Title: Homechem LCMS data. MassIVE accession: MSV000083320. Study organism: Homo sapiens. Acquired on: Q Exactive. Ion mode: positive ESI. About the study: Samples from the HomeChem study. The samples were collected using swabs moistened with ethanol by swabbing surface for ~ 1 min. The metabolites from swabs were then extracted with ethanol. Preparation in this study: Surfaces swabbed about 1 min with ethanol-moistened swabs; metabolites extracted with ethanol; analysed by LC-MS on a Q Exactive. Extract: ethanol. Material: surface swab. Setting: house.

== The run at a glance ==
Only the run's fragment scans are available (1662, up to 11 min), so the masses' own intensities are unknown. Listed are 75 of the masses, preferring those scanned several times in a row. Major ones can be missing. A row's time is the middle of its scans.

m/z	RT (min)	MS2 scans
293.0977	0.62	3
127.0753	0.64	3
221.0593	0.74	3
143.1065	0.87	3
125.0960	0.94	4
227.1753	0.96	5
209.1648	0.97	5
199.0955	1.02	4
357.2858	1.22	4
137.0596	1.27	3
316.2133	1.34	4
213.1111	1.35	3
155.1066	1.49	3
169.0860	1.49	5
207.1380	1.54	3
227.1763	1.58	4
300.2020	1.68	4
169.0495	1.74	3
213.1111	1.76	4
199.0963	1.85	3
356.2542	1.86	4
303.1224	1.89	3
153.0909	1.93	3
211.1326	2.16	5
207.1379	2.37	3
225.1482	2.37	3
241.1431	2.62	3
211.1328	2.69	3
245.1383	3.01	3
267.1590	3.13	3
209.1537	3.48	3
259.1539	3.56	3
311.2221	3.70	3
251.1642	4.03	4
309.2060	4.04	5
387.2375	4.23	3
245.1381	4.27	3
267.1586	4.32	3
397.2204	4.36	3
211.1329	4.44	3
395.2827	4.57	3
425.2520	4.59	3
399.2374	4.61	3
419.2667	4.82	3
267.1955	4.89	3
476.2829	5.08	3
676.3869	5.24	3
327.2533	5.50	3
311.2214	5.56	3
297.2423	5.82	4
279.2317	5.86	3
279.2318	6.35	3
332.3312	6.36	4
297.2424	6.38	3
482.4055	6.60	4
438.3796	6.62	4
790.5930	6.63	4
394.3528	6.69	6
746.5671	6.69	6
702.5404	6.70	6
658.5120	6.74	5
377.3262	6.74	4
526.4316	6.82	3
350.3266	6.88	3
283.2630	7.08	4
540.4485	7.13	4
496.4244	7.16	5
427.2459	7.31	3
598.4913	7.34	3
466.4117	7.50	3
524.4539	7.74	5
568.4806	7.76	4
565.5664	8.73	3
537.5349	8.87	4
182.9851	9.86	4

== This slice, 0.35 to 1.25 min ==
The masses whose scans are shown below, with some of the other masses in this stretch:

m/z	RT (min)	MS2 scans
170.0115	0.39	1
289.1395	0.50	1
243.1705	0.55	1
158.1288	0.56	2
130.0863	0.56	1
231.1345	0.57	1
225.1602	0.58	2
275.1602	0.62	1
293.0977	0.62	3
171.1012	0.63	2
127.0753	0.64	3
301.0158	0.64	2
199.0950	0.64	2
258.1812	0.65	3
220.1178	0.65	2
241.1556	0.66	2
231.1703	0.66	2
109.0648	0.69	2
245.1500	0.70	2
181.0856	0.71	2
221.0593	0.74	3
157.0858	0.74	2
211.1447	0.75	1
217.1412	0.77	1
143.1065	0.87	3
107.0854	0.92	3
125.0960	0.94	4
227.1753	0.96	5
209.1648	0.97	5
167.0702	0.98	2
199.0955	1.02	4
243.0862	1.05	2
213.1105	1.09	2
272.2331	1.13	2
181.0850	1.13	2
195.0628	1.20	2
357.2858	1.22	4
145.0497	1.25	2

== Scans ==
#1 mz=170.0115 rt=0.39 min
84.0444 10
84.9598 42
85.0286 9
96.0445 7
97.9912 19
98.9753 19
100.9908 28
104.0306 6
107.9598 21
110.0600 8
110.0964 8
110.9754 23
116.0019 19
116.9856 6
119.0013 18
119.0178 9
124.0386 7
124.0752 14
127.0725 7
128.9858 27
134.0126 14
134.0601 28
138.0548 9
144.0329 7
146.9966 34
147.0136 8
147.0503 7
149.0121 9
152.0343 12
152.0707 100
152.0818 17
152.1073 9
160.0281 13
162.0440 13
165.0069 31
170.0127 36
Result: Likely calcium adduct ion: CaC5H8NO3+. Estimated probability 0.83.

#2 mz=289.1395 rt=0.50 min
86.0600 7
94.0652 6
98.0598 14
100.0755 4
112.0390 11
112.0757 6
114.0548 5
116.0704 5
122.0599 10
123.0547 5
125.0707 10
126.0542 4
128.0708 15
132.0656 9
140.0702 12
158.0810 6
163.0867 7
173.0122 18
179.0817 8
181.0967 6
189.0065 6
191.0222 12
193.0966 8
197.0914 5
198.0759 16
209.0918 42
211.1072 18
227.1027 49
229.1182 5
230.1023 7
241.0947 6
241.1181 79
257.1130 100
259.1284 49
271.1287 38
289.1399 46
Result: Ion formula C12H21N2O6+; adduct and structure open. Estimated probability 0.99.
Assigned peaks:
- m/z 86.0600 C4H8NO+
- m/z 94.0652 C6H8N+
- m/z 98.0598 C5H8NO+
- m/z 100.0755 C5H10NO+
- m/z 112.0390 C5H6NO2+
- m/z 112.0757 C6H10NO+
- m/z 114.0548 C5H8NO2+
- m/z 116.0704 C5H10NO2+
- m/z 122.0599 C7H8NO+
- m/z 123.0547 C6H7N2O+
- m/z 125.0707 C6H9N2O+
- m/z 126.0542 C6H8NO2+
- m/z 128.0708 C6H10NO2+
- m/z 132.0656 C5H10NO3+
- m/z 140.0702 C7H10NO2+
- m/z 158.0810 C7H12NO3+
- m/z 163.0867 C9H11N2O+
- m/z 179.0817 C9H11N2O2+
- m/z 181.0967 C9H13N2O2+
- m/z 193.0966 C10H13N2O2+
- m/z 197.0914 C9H13N2O3+ loss of C3H8O3
- m/z 198.0759 C9H12NO4+ loss of C3H9NO2
- m/z 209.0918 C10H13N2O3+
- m/z 211.1072 C10H15N2O3+ loss of C2H6O3
- m/z 227.1027 C10H15N2O4+ loss of C2H6O2
- m/z 229.1182 C10H17N2O4+ loss of C2H4O2
- m/z 230.1023 C10H16NO5+ loss of C2H5NO
- m/z 241.1181 C11H17N2O4+ loss of CH4O2
- m/z 257.1130 C11H17N2O5+ loss of CH4O
- m/z 259.1284 C11H19N2O5+ loss of CH2O
- m/z 271.1287 C12H19N2O5+ loss of H2O
- m/z 289.1399 C12H21N2O6+ precursor

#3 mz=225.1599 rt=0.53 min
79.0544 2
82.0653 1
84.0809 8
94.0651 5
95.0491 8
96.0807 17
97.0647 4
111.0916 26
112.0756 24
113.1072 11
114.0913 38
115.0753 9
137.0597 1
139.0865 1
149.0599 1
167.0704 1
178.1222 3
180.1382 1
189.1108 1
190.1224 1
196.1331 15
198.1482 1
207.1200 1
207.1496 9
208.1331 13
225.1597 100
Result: Ion formula C12H21N2O2+; adduct and structure open. Estimated probability 0.98.
Assigned peaks:
- m/z 79.0544 C6H7+
- m/z 84.0809 C5H10N+
- m/z 94.0651 C6H8N+
- m/z 95.0491 C6H7O+
- m/z 96.0807 C6H10N+
- m/z 97.0647 C6H9O+
- m/z 111.0916 C6H11N2+
- m/z 112.0756 C6H10NO+
- m/z 113.1072 C6H13N2+
- m/z 114.0913 C6H12NO+
- m/z 115.0753 C6H11O2+
- m/z 178.1222 C11H16NO+ loss of CH5NO
- m/z 196.1331 C11H18NO2+ loss of CH3N
- m/z 207.1496 C12H19N2O+ loss of H2O
- m/z 208.1331 C12H18NO2+ loss of NH3
- m/z 225.1597 C12H21N2O2+ precursor

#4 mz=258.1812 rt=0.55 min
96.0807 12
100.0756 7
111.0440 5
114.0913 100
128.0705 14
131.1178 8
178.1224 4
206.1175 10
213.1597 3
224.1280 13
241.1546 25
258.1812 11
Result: Likely formula C12H23N3O3 ([M+H]+, ion C12H24N3O3+). Estimated probability 0.97. Likely class: Fatty Acyls.
Assigned peaks:
- m/z 96.0807 C6H10N+
- m/z 100.0756 C5H10NO+
- m/z 111.0440 C6H7O2+
- m/z 114.0913 C6H12NO+
- m/z 128.0705 C6H10NO2+
- m/z 131.1178 C6H15N2O+
- m/z 241.1546 C12H21N2O3+ loss of NH3
- m/z 258.1812 C12H24N3O3+ precursor
Structure candidates for C12H23N3O3 [M+H]+, most likely first:
- NC(=O)CCCCCNC(=O)CCCCC(N)=O (in silico): 0.18
- something else: 0.82

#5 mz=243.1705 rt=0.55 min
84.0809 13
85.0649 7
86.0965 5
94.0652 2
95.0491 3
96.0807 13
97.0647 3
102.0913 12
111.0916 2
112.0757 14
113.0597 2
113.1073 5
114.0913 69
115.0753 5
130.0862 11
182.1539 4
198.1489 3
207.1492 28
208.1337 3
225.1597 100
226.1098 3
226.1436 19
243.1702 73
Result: Ion formula C12H23N2O3+; adduct and structure open. Estimated probability 0.99.
Assigned peaks:
- m/z 84.0809 C5H10N+
- m/z 85.0649 C5H9O+
- m/z 86.0965 C5H12N+
- m/z 96.0807 C6H10N+
- m/z 102.0913 C5H12NO+
- m/z 112.0757 C6H10NO+
- m/z 113.1073 C6H13N2+
- m/z 114.0913 C6H12NO+
- m/z 115.0753 C6H11O2+
- m/z 130.0862 C6H12NO2+
- m/z 207.1492 C12H19N2O+ loss of 2 H2O
- m/z 225.1597 C12H21N2O2+ loss of H2O
- m/z 226.1436 C12H20NO3+ loss of NH3
- m/z 243.1702 C12H23N2O3+ precursor

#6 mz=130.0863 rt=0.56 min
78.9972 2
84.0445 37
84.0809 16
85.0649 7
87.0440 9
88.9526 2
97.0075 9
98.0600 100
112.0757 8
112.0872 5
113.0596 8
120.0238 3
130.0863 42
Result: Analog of Glutamic acid gamma methyl ester (COC(=O)CCC(N)C(=O)O); mass difference -31.9898, -O2. Ion C6H12NO2+, neutral C6H11NO2. Probably two oxygens fewer; the site is not known. The scaffold is a hypothesis.
Assigned peaks:
- m/z 84.0445 C4H6NO+ loss of C2H6O
- m/z 84.0809 C5H10N+ loss of CH2O2
- m/z 85.0649 C5H9O+ loss of CH3NO
- m/z 98.0600 C5H8NO+ loss of CH4O
- m/z 112.0757 C6H10NO+ loss of H2O
- m/z 113.0596 C6H9O2+ loss of NH3
- m/z 130.0863 C6H12NO2+ precursor

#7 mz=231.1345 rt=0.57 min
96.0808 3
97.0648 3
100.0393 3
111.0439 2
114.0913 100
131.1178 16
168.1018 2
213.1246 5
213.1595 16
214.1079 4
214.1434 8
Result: Ion formula C10H19N2O4+; adduct and structure open. Estimated probability 1.00.
Assigned peaks:
- m/z 114.0913 C6H12NO+
- m/z 131.1178 C6H15N2O+
Structure candidates for C10H18N2O4 [M+H]+, most likely first:
- 4-[(6-amino-6-oxohexyl)amino]-4-oxobutanoic acid, NC(=O)CCCCCNC(=O)CCC(=O)O: 0.18
- something else: 0.82

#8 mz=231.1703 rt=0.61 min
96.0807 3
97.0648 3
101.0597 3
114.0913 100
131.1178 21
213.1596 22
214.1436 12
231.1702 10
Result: Ion formula C11H23N2O3+; adduct and structure open. Estimated probability 0.96.
Assigned peaks:
- m/z 114.0913 C6H12NO+
- m/z 131.1178 C6H15N2O+
- m/z 213.1596 C11H21N2O2+ loss of H2O
- m/z 214.1436 C11H20NO3+ loss of NH3
- m/z 231.1702 C11H23N2O3+ precursor
Structure candidates for C11H22N2O3 [M+H]+, most likely first:
- 6-(5-hydroxypentanoylamino)hexanamide, NC(=O)CCCCCNC(=O)CCCCO: 0.25
- something else: 0.75

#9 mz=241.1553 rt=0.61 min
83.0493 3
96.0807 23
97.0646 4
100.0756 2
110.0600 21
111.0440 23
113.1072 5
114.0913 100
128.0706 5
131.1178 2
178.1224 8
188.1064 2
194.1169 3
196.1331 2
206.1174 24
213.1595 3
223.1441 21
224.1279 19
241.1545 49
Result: Elutes with scan 4, and the two masses fit one molecule, C12H23N3O3, as [M+H]+ there and [M+H-NH3]+ here. So this ion is probably C12H21N2O3+.
Assigned peaks:
- m/z 96.0807 C6H10N+
- m/z 110.0600 C6H8NO+
- m/z 111.0440 C6H7O2+
- m/z 113.1072 C6H13N2+
- m/z 114.0913 C6H12NO+
- m/z 128.0706 C6H10NO2+
- m/z 178.1224 C11H16NO+ loss of CH5NO2
- m/z 206.1174 C12H16NO2+ loss of H2O + NH3
- m/z 223.1441 C12H19N2O2+ loss of H2O
- m/z 224.1279 C12H18NO3+ loss of NH3
- m/z 241.1545 C12H21N2O3+ precursor

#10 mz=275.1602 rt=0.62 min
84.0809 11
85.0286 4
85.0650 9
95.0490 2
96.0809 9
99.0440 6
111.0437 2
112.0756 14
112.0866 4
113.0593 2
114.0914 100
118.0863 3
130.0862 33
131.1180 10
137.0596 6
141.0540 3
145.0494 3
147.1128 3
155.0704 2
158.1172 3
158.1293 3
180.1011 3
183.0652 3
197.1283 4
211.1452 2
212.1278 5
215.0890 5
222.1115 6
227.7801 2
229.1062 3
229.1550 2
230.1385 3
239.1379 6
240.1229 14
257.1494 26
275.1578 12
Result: Likely formula C12H22N2O5 ([M+H]+, ion C12H23N2O5+). Estimated probability 0.81.
Assigned peaks:
- m/z 84.0809 C5H10N+
- m/z 85.0286 C4H5O2+
- m/z 85.0650 C5H9O+
- m/z 96.0809 C6H10N+
- m/z 99.0440 C5H7O2+
- m/z 112.0756 C6H10NO+
- m/z 114.0914 C6H12NO+
- m/z 130.0862 C6H12NO2+
- m/z 131.1180 C6H15N2O+
- m/z 137.0596 C8H9O2+
- m/z 212.1278 C11H18NO3+ loss of CH5NO2
- m/z 222.1115 C12H16NO3+ loss of 2 H2O + NH3
- m/z 240.1229 C12H18NO4+ loss of H2O + NH3
- m/z 257.1494 C12H21N2O4+ loss of H2O
- m/z 275.1578 C12H23N2O5+ precursor
Structure candidates for C12H22N2O5 [M+H]+, most likely first:
- 2-(6-aminohexanoylamino)hexanedioic acid, NCCCCCC(=O)NC(CCCC(=O)O)C(=O)O: 0.10
- CC(=O)NCCCCNC(CCCC(=O)O)C(=O)O: 0.10
- something else: 0.80

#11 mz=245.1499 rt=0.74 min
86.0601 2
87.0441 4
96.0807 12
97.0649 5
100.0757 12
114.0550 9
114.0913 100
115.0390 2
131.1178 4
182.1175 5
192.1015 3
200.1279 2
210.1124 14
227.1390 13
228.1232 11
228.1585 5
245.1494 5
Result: Likely formula C11H20N2O4 ([M+H]+, ion C11H21N2O4+). Estimated probability 0.87.
Assigned peaks:
- m/z 87.0441 C4H7O2+
- m/z 96.0807 C6H10N+
- m/z 97.0649 C6H9O+
- m/z 100.0757 C5H10NO+
- m/z 114.0550 C5H8NO2+
- m/z 114.0913 C6H12NO+
- m/z 131.1178 C6H15N2O+
- m/z 182.1175 C10H16NO2+ loss of CH5NO2
- m/z 210.1124 C11H16NO3+ loss of H2O + NH3
- m/z 227.1390 C11H19N2O3+ loss of H2O
- m/z 228.1232 C11H18NO4+ loss of NH3
- m/z 245.1494 C11H21N2O4+ precursor

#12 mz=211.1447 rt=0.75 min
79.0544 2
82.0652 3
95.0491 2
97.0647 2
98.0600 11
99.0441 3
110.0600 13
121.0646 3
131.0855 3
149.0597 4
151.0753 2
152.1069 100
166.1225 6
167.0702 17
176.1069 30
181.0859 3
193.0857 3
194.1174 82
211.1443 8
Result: Ion formula C11H19N2O2+; adduct and structure open. Estimated probability 1.00.
Assigned peaks:
- m/z 98.0600 C5H8NO+
- m/z 110.0600 C6H8NO+
- m/z 152.1069 C9H14NO+ loss of C2H5NO
- m/z 166.1225 C10H16NO+ loss of CH3NO
- m/z 176.1069 C11H14NO+ loss of H2O + NH3
- m/z 194.1174 C11H16NO2+ loss of NH3
- m/z 211.1443 C11H19N2O2+ precursor

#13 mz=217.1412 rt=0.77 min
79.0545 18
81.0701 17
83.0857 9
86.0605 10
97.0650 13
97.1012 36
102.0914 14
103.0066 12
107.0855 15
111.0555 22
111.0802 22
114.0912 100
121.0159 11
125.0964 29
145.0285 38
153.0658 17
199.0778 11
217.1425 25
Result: Unknown.

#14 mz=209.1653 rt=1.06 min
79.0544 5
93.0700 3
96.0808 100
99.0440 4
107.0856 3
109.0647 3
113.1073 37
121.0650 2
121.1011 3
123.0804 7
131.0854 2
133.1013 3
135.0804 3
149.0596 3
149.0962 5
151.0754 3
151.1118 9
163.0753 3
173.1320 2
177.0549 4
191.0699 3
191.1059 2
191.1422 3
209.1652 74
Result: Ion formula C12H21N2O+; adduct and structure open. Estimated probability 0.99.
Assigned peaks:
- m/z 79.0544 C6H7+
- m/z 96.0808 C6H10N+
- m/z 113.1073 C6H13N2+ loss of C6H8O
- m/z 123.0804 C8H11O+ loss of C4H10N2
- m/z 149.0962 C10H13O+ loss of C2H8N2
- m/z 151.1118 C10H15O+ loss of C2H6N2
- m/z 209.1652 C12H21N2O+ precursor
Structure candidates for C12H20N2O [M+H]+, most likely first:
- 1-(3,4,5,6-tetrahydro-2H-azepin-7-yl)azepan-2-one, O=C1CCCCCN1C1=NCCCCC1: 0.12
- something else: 0.88

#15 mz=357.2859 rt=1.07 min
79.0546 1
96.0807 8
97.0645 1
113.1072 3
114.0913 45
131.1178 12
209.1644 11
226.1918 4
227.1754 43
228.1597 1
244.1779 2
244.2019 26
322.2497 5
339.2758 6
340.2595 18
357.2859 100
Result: Likely formula C18H36N4O3 ([M+H]+, ion C18H37N4O3+). Estimated probability 0.99.
Assigned peaks:
- m/z 96.0807 C6H10N+
- m/z 113.1072 C6H13N2+
- m/z 114.0913 C6H12NO+
- m/z 131.1178 C6H15N2O+
- m/z 209.1644 C12H21N2O+
- m/z 226.1918 C12H24N3O+
- m/z 227.1754 C12H23N2O2+
- m/z 244.2019 C12H26N3O2+
- m/z 322.2497 C18H32N3O2+ loss of H2O + NH3
- m/z 339.2758 C18H35N4O2+ loss of H2O
- m/z 340.2595 C18H34N3O3+ loss of NH3
- m/z 357.2859 C18H37N4O3+ precursor
Structure candidates for C18H36N4O3 [M+H]+, most likely first:
- NCCCCCC(=O)NCCCCCC(=O)NCCCCCC(N)=O (in silico): 0.21
- something else: 0.79

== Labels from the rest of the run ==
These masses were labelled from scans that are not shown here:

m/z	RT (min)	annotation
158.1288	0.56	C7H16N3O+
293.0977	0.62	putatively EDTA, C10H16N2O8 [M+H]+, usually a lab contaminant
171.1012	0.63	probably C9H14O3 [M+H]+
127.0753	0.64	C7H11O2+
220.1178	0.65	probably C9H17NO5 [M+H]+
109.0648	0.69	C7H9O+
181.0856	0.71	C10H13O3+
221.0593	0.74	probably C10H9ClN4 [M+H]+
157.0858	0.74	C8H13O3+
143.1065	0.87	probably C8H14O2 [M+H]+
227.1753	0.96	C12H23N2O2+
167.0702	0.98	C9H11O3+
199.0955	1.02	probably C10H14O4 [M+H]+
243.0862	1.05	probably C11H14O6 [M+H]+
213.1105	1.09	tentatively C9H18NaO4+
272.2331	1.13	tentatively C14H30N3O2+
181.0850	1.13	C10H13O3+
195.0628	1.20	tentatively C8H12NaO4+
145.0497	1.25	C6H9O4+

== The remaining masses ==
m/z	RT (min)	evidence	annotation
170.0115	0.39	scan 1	probably a calcium adduct ion
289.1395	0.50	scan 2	C12H21N2O6+
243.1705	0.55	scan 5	C12H23N2O3+
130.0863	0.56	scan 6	C6H12NO2+
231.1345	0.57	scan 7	C10H19N2O4+
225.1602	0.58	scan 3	C12H21N2O2+
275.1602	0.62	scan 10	probably C12H22N2O5 [M+H]+
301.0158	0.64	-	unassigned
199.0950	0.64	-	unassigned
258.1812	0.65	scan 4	probably C12H23N3O3 [M+H]+
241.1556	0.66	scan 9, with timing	probably [M+H-NH3]+ of the molecule that gives 258.1812 (C12H23N3O3)
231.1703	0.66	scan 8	C11H23N2O3+
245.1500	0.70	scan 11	probably C11H20N2O4 [M+H]+
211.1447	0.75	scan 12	C11H19N2O2+
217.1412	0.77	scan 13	unassigned
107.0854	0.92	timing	probably [M+H-2H2O]+ of the molecule that gives 143.1065 (C8H14O2)
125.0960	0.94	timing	probably [M+H-H2O]+ of the molecule that gives 143.1065 (C8H14O2)
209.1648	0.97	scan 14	C12H21N2O+
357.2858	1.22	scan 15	probably C18H36N4O3 [M+H]+

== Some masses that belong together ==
- At 0.65 min, 2 masses probably come from one molecule, C12H23N3O3: 258.1812 [M+H]+ and 241.1556 [M+H-NH3]+.
- At 0.87 min, 3 masses probably come from one molecule, C8H14O2: 143.1065 [M+H]+, 125.0960 [M+H-H2O]+ and 107.0854 [M+H-2H2O]+.